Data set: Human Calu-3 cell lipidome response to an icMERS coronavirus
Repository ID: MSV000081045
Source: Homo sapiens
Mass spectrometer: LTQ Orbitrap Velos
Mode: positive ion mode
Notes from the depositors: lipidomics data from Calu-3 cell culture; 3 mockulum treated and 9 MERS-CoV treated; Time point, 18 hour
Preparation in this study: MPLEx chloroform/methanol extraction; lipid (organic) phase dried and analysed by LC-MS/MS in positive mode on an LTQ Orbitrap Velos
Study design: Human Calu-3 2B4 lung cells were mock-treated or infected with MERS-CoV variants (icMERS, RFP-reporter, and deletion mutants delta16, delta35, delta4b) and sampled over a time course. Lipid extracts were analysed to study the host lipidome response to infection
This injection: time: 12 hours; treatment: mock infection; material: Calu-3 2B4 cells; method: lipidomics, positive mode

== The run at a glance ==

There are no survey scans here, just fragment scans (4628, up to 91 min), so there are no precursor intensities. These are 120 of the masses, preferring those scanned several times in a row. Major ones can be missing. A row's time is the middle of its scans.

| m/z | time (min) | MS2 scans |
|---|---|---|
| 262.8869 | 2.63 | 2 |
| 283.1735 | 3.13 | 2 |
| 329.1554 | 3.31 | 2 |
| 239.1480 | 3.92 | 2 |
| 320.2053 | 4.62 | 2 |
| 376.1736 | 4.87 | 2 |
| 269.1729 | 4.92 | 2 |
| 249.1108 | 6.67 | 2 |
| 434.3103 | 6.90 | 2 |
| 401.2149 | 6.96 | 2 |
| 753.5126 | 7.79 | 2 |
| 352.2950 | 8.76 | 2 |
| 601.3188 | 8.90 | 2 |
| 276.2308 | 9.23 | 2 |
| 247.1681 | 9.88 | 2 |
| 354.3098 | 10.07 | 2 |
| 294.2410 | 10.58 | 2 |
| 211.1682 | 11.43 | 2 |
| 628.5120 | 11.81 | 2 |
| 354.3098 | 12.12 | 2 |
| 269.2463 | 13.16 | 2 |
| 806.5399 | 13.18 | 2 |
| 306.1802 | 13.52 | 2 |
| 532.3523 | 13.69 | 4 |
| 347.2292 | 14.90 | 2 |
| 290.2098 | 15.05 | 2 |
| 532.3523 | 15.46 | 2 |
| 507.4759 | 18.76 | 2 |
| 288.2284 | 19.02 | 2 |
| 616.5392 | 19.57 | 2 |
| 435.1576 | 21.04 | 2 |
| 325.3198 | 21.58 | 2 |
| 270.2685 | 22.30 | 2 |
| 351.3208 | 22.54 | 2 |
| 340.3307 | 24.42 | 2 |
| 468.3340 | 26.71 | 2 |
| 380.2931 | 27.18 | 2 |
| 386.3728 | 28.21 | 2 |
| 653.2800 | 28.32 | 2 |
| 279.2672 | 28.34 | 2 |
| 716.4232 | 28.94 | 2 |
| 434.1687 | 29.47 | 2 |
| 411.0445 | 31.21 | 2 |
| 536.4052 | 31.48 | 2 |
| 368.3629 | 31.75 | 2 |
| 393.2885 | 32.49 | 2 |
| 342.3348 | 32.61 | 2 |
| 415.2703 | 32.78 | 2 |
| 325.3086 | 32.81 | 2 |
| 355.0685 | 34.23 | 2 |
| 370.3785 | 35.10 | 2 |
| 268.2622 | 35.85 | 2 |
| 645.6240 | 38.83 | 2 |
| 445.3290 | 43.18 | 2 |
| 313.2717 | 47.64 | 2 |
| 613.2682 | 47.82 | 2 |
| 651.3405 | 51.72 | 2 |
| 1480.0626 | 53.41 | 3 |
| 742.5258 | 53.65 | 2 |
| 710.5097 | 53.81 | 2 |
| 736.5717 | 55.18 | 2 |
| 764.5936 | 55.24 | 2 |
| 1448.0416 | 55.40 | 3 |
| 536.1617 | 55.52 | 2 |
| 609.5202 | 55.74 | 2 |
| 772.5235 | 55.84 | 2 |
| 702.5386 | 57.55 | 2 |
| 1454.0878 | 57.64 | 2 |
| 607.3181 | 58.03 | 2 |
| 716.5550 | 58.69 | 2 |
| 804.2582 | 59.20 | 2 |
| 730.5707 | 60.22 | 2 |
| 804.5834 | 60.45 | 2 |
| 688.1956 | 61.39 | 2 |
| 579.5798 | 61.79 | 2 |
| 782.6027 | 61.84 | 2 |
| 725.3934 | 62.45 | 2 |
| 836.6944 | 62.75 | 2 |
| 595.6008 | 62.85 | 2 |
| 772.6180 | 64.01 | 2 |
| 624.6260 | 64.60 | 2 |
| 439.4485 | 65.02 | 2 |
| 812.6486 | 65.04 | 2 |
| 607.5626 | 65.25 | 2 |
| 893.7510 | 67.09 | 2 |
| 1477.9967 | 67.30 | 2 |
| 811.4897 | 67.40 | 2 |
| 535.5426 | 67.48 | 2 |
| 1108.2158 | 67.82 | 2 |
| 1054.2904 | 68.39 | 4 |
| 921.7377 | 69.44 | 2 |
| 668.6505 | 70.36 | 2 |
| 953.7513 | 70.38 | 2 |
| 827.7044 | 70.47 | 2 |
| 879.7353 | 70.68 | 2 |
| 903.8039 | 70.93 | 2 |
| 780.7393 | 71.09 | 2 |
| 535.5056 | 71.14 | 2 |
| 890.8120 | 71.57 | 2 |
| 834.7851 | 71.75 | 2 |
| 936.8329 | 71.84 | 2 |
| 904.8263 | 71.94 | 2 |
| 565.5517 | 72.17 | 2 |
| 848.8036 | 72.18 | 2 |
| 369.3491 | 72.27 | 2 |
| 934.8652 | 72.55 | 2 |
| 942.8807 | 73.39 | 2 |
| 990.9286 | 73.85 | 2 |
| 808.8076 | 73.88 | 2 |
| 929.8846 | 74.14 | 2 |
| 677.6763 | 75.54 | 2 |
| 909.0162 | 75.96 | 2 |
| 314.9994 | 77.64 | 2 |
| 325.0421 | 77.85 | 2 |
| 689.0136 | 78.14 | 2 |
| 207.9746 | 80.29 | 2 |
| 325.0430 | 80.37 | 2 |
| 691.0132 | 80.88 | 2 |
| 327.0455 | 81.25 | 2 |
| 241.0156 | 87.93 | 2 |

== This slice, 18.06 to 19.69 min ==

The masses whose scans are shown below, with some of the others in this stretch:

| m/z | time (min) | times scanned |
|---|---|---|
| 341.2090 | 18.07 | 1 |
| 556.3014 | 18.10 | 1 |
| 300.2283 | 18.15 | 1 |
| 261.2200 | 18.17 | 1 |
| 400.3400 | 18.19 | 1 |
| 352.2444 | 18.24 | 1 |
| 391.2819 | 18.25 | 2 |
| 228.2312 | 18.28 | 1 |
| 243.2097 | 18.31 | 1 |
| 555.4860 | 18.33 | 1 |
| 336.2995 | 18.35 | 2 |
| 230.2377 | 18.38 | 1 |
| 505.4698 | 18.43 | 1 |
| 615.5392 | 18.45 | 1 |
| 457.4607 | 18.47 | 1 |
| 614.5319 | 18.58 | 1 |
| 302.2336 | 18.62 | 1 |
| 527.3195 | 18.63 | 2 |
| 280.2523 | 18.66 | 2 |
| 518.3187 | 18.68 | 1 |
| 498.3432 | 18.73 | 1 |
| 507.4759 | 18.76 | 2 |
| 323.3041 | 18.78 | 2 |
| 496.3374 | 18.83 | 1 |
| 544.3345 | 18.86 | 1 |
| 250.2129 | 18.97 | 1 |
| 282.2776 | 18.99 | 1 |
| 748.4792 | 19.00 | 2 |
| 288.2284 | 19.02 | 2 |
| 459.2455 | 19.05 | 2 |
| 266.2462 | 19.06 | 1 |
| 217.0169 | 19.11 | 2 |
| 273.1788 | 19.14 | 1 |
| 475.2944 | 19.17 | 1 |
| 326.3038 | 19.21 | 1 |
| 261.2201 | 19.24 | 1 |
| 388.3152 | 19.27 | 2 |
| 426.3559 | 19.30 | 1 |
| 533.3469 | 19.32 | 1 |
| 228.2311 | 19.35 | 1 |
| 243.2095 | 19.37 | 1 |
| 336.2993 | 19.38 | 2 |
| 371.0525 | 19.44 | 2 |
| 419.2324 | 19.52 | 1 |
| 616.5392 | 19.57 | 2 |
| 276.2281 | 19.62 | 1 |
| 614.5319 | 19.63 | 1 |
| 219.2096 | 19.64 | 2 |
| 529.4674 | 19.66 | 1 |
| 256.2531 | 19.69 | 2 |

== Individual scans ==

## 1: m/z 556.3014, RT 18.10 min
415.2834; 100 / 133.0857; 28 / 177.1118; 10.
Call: Tentative composition C28H47NO8P+. A better scan would help confirm this. Confidence 0.81.
Assigned peaks: 415.2834 C26H39O4+

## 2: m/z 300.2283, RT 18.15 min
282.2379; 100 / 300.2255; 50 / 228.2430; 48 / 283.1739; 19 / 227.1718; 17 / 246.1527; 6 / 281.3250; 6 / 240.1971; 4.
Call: Ion formula C18H31NNaO+; adduct and structure open. Another ion of the same compound would help confirm this. Some main peaks are unassigned, so the spectrum may be mixed.

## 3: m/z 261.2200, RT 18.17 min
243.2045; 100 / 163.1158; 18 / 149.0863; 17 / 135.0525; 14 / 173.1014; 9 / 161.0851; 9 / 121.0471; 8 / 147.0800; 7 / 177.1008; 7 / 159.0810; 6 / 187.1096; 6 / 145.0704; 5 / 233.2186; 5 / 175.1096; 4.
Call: Tentative composition C18H29O+. A better scan would help confirm this. Some main peaks are unassigned, so the spectrum may be mixed.

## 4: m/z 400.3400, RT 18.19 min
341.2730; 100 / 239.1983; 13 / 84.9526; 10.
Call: Ion formula C23H46NO4+; adduct and structure open. Some main peaks are unassigned, so the spectrum may be mixed.

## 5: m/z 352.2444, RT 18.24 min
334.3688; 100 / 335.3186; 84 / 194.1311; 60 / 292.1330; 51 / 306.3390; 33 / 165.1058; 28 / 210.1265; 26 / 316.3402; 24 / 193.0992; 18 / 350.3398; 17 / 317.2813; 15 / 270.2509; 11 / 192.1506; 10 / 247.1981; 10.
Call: Tentative composition C18H35NNaO4+. A better scan would help confirm this. Some main peaks are unassigned, so the spectrum may be mixed.

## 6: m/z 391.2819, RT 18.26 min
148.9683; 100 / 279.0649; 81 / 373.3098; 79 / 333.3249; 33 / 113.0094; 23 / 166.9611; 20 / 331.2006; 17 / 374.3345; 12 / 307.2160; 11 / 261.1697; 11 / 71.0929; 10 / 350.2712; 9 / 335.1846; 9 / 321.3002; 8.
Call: Tentative composition C24H39O4+. Some main peaks are unassigned, so the spectrum may be mixed.

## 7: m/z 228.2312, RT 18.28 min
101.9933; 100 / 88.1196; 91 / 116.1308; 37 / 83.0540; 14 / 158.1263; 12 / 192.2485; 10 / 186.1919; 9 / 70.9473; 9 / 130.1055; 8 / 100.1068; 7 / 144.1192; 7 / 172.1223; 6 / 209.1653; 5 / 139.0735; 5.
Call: Tentative composition C14H30NO+. A better scan would help confirm this. Some main peaks are unassigned, so the spectrum may be mixed.

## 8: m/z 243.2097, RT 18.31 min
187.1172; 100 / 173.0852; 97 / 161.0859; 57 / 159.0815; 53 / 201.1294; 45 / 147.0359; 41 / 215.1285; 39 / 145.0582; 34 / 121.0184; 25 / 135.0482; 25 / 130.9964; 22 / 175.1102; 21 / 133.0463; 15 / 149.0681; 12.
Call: Tentative composition C18H27+. Another ion of the same compound would help confirm this. Some main peaks are unassigned, so the spectrum may be mixed.

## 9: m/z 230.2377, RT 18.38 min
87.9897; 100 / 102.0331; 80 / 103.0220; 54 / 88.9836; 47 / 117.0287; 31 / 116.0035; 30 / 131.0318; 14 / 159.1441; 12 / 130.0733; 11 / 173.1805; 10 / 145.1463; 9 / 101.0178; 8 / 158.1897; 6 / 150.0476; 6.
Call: Unknown.

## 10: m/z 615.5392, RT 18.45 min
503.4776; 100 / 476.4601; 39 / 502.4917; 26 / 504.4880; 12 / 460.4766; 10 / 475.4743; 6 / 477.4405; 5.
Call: Reads as inorganic or metal-containing ion. A better scan would help confirm this. Confidence 0.78.

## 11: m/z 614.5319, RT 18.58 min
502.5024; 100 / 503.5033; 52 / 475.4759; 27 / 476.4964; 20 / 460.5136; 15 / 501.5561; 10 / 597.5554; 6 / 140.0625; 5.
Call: Reads as inorganic or metal-containing ion. A better scan would help confirm this. Confidence 0.78.

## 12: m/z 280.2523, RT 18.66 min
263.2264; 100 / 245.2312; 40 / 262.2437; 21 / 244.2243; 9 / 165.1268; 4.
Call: Neutral losses: NH3 to 263.2264, H2O to 262.2437.

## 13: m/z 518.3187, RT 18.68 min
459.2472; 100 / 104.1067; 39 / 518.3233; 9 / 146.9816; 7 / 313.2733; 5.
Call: Probably LPC 16:0, C24H50NO7P, as [M+Na]+. Confidence 0.73.
Assigned peaks: 518.3233 C24H50NNaO7P+ precursor | 459.2472 C21H41NaO7P+ | 313.2733 C19H37O3+ | 146.9816 C2H5NaO4P+ | 104.1067 C5H14NO+

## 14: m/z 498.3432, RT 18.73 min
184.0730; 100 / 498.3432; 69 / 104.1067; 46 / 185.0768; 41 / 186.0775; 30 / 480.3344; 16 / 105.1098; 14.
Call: Tentative composition C24H51NO7P+. The selected precursor is its M+2 isotope peak. Confidence 0.72.

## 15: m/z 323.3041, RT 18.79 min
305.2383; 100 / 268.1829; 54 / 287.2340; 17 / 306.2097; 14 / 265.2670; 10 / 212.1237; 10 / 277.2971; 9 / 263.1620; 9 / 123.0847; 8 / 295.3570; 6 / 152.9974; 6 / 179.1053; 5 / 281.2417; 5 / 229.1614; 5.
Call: Tentative composition C20H39N2O+. A better scan would help confirm this. Some main peaks are unassigned, so the spectrum may be mixed.

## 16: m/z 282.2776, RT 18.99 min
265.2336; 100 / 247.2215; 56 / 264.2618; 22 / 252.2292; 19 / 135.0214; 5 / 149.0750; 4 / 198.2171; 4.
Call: Tentative composition C18H36NO+. Some main peaks are unassigned, so the spectrum may be mixed.

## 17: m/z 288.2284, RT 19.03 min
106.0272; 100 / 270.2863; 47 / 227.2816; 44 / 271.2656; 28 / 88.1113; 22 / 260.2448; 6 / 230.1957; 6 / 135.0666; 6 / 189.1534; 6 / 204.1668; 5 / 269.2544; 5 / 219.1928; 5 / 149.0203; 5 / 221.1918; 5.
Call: A weak lead: FA 17:2 amide, C17H31NO, [M+Na]+. Another ion of the same compound would help confirm this. Confidence 0.52.
Assigned peaks: 106.0272 C4H5NNaO+ | 88.1113 C5H14N+

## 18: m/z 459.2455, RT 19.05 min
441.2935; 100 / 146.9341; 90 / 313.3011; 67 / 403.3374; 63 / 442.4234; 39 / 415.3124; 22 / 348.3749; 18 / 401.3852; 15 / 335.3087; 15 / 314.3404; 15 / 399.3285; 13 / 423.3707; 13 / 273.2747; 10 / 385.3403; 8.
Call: Tentative composition C21H41NaO7P+. A better scan would help confirm this.

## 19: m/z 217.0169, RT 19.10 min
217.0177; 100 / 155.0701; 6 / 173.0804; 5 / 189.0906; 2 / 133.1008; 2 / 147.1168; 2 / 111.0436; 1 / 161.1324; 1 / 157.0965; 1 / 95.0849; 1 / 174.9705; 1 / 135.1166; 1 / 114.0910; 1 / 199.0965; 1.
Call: Neutral losses: C3H6 to 174.9705.

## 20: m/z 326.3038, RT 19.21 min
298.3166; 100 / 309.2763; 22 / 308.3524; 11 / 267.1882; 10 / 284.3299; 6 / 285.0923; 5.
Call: Tentative composition C20H40NO2+. Some main peaks are unassigned, so the spectrum may be mixed.

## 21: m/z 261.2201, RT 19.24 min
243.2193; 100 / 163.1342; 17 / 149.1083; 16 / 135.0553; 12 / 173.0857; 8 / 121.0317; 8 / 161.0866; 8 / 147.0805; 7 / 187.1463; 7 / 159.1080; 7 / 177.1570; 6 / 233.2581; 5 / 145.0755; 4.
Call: Ion formula C18H29O+; adduct and structure open. A better scan would help confirm this. Some main peaks are unassigned, so the spectrum may be mixed.

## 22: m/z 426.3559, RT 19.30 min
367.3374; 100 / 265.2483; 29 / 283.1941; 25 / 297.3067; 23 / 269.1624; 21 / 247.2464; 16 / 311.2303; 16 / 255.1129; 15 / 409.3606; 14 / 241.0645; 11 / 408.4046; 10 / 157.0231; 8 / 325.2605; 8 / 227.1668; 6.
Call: Tentative composition C25H48NO4+. Some main peaks are unassigned, so the spectrum may be mixed.

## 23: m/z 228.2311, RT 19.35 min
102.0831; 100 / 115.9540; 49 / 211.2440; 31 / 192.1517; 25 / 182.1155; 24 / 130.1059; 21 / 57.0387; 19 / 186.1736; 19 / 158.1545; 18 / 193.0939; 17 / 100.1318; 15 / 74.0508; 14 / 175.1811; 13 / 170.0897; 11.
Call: Tentative composition C14H30NO+. A better scan would help confirm this. Some main peaks are unassigned, so the spectrum may be mixed.

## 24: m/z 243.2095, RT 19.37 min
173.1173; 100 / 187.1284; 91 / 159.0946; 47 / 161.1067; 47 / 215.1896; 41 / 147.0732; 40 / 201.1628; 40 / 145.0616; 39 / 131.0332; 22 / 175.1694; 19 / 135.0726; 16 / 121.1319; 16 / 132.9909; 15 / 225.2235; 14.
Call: Ion formula C18H27+; adduct and structure open. A better scan would help confirm this. Some main peaks are unassigned, so the spectrum may be mixed.

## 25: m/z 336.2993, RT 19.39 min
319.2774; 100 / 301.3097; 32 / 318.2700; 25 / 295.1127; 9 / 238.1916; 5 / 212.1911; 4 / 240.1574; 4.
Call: Tentative composition C20H38N3O+. A better scan would help confirm this.

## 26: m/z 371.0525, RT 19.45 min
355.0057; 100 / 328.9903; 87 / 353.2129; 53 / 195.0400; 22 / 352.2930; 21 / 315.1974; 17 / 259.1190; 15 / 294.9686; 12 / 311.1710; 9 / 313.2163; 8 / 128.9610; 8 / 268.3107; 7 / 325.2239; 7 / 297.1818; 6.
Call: Reads as metal adduct ion. A better scan would help confirm this. Confidence 0.76.

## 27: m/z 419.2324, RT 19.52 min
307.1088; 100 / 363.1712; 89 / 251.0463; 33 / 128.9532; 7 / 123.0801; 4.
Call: [M+H]+ of C24H35O4P; a weak lead is CC(C)(C)c1ccc(OP(=O)(O)Oc2ccccc2C(C)(C)C)c(C(C)(C)C)c1 or something close to it. Confidence 0.50. Likely class: Organic phosphoric acids and derivatives.
Structure candidates for C24H35O4P [M+H]+, most likely first: 0.13 CC(C)(C)c1ccc(OP(=O)(O)Oc2ccccc2C(C)(C)C)c(C(C)(C)C)c1 | 0.05 CC(C)(C)c1ccc(OP(=O)(O)Oc2ccc(C(C)(C)C)cc2C(C)(C)C)cc1 (in silico) | 0.82 something else
Assigned peaks: 363.1712 C20H28O4P+ | 307.1088 C16H20O4P+ | 251.0463 C12H12O4P+ | 123.0801 C8H11O+

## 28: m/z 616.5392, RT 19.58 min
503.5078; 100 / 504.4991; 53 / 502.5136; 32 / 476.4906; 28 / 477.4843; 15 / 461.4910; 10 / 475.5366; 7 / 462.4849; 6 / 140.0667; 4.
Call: Tentative composition C36H72NO6+. The selected precursor is its M+2 isotope peak.

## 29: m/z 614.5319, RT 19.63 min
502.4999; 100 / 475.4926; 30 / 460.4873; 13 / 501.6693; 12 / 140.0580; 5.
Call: Tentative composition C36H72NO6+. A better scan would help confirm this. Confidence 0.70.
Assigned peaks: 502.4999 C34H64NO+ | 460.4873 C32H62N+

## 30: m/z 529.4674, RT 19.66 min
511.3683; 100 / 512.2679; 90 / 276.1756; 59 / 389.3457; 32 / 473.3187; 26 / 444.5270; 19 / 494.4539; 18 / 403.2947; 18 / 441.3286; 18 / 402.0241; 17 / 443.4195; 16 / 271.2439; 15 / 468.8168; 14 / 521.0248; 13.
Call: Tentative composition C32H62N2NaO2+. Another ion of the same compound would help confirm this. Some main peaks are unassigned, so the spectrum may be mixed.

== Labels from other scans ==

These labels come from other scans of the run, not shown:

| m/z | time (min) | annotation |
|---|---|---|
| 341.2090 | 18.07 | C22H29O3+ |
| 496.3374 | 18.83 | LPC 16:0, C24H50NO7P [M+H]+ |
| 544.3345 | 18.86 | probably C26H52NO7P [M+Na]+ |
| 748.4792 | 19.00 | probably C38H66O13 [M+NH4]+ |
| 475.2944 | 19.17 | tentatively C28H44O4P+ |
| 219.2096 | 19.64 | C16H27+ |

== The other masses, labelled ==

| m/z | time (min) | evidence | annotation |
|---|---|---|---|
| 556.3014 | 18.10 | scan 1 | tentatively C28H47NO8P+ |
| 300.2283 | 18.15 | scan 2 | probably C18H31NNaO+ (the spectrum may be mixed) |
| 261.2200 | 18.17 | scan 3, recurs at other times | tentatively C18H29O+ (the spectrum may be mixed) (perhaps background, or a peak's tail) |
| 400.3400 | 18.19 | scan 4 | probably C23H46NO4+ (the spectrum may be mixed) |
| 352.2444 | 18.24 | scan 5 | tentatively C18H35NNaO4+ (the spectrum may be mixed) |
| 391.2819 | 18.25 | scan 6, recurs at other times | tentatively C24H39O4+ (the spectrum may be mixed) (perhaps background, or a peak's tail) |
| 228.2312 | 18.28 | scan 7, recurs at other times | tentatively C14H30NO+ (the spectrum may be mixed) (perhaps background, or a peak's tail) |
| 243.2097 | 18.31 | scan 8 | tentatively C18H27+ (the spectrum may be mixed) |
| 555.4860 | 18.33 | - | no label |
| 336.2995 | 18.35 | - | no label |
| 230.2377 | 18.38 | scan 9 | no label |
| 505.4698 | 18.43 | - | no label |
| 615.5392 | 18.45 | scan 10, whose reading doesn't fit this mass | no label |
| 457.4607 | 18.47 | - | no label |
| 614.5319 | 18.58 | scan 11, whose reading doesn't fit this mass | no label |
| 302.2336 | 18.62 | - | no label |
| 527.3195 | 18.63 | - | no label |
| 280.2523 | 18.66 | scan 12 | no label |
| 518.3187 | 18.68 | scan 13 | likely LPC 16:0, C24H50NO7P [M+Na]+ |
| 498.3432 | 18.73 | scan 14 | perhaps an isotope peak of C24H51NO7P+ |
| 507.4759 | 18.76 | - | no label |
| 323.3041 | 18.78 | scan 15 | tentatively C20H39N2O+ (the spectrum may be mixed) |
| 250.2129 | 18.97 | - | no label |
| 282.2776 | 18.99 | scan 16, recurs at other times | tentatively C18H36NO+ (the spectrum may be mixed) (perhaps background, or a peak's tail) |
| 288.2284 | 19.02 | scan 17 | tentatively FA 17:2 amide, C17H31NO [M+Na]+, usually a lab contaminant |
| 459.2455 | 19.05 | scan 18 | tentatively C21H41NaO7P+ |
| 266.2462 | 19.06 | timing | probably [M+H]+ of the molecule that gives 288.2284 (tentatively FA 17:2 amide), usually a lab contaminant |
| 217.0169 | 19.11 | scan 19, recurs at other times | no label (perhaps background, or a peak's tail) |
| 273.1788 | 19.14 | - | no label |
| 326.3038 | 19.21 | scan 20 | tentatively C20H40NO2+ (the spectrum may be mixed) |
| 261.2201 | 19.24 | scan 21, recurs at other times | probably C18H29O+ (the spectrum may be mixed) (perhaps background, or a peak's tail) |
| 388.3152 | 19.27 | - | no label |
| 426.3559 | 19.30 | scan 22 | tentatively C25H48NO4+ (the spectrum may be mixed) |
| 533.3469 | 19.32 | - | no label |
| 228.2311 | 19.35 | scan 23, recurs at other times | tentatively C14H30NO+ (the spectrum may be mixed) (perhaps background, or a peak's tail) |
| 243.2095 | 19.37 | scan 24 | probably C18H27+ (the spectrum may be mixed) |
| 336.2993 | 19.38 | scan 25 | tentatively C20H38N3O+ |
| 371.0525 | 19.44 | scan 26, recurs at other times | probably a metal adduct ion (perhaps background, or a peak's tail) |
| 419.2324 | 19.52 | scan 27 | tentatively CC(C)(C)c1ccc(OP(=O)(O)Oc2ccccc2C(C)(C)C)c(C(C)(C)C)c1 or an isomer, C24H35O4P [M+H]+, usually a lab contaminant |
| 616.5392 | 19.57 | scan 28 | perhaps an isotope peak of C36H72NO6+ |
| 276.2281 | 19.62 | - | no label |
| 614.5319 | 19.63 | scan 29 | tentatively C36H72NO6+ |
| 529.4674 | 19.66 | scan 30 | tentatively C32H62N2NaO2+ (the spectrum may be mixed) |
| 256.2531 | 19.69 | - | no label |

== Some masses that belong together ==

- At 19.02 min, 2 masses probably come from one molecule, tentatively FA 17:2 amide (C17H31NO), usually a lab contaminant: 288.2284 [M+Na]+ and 266.2462 [M+H]+.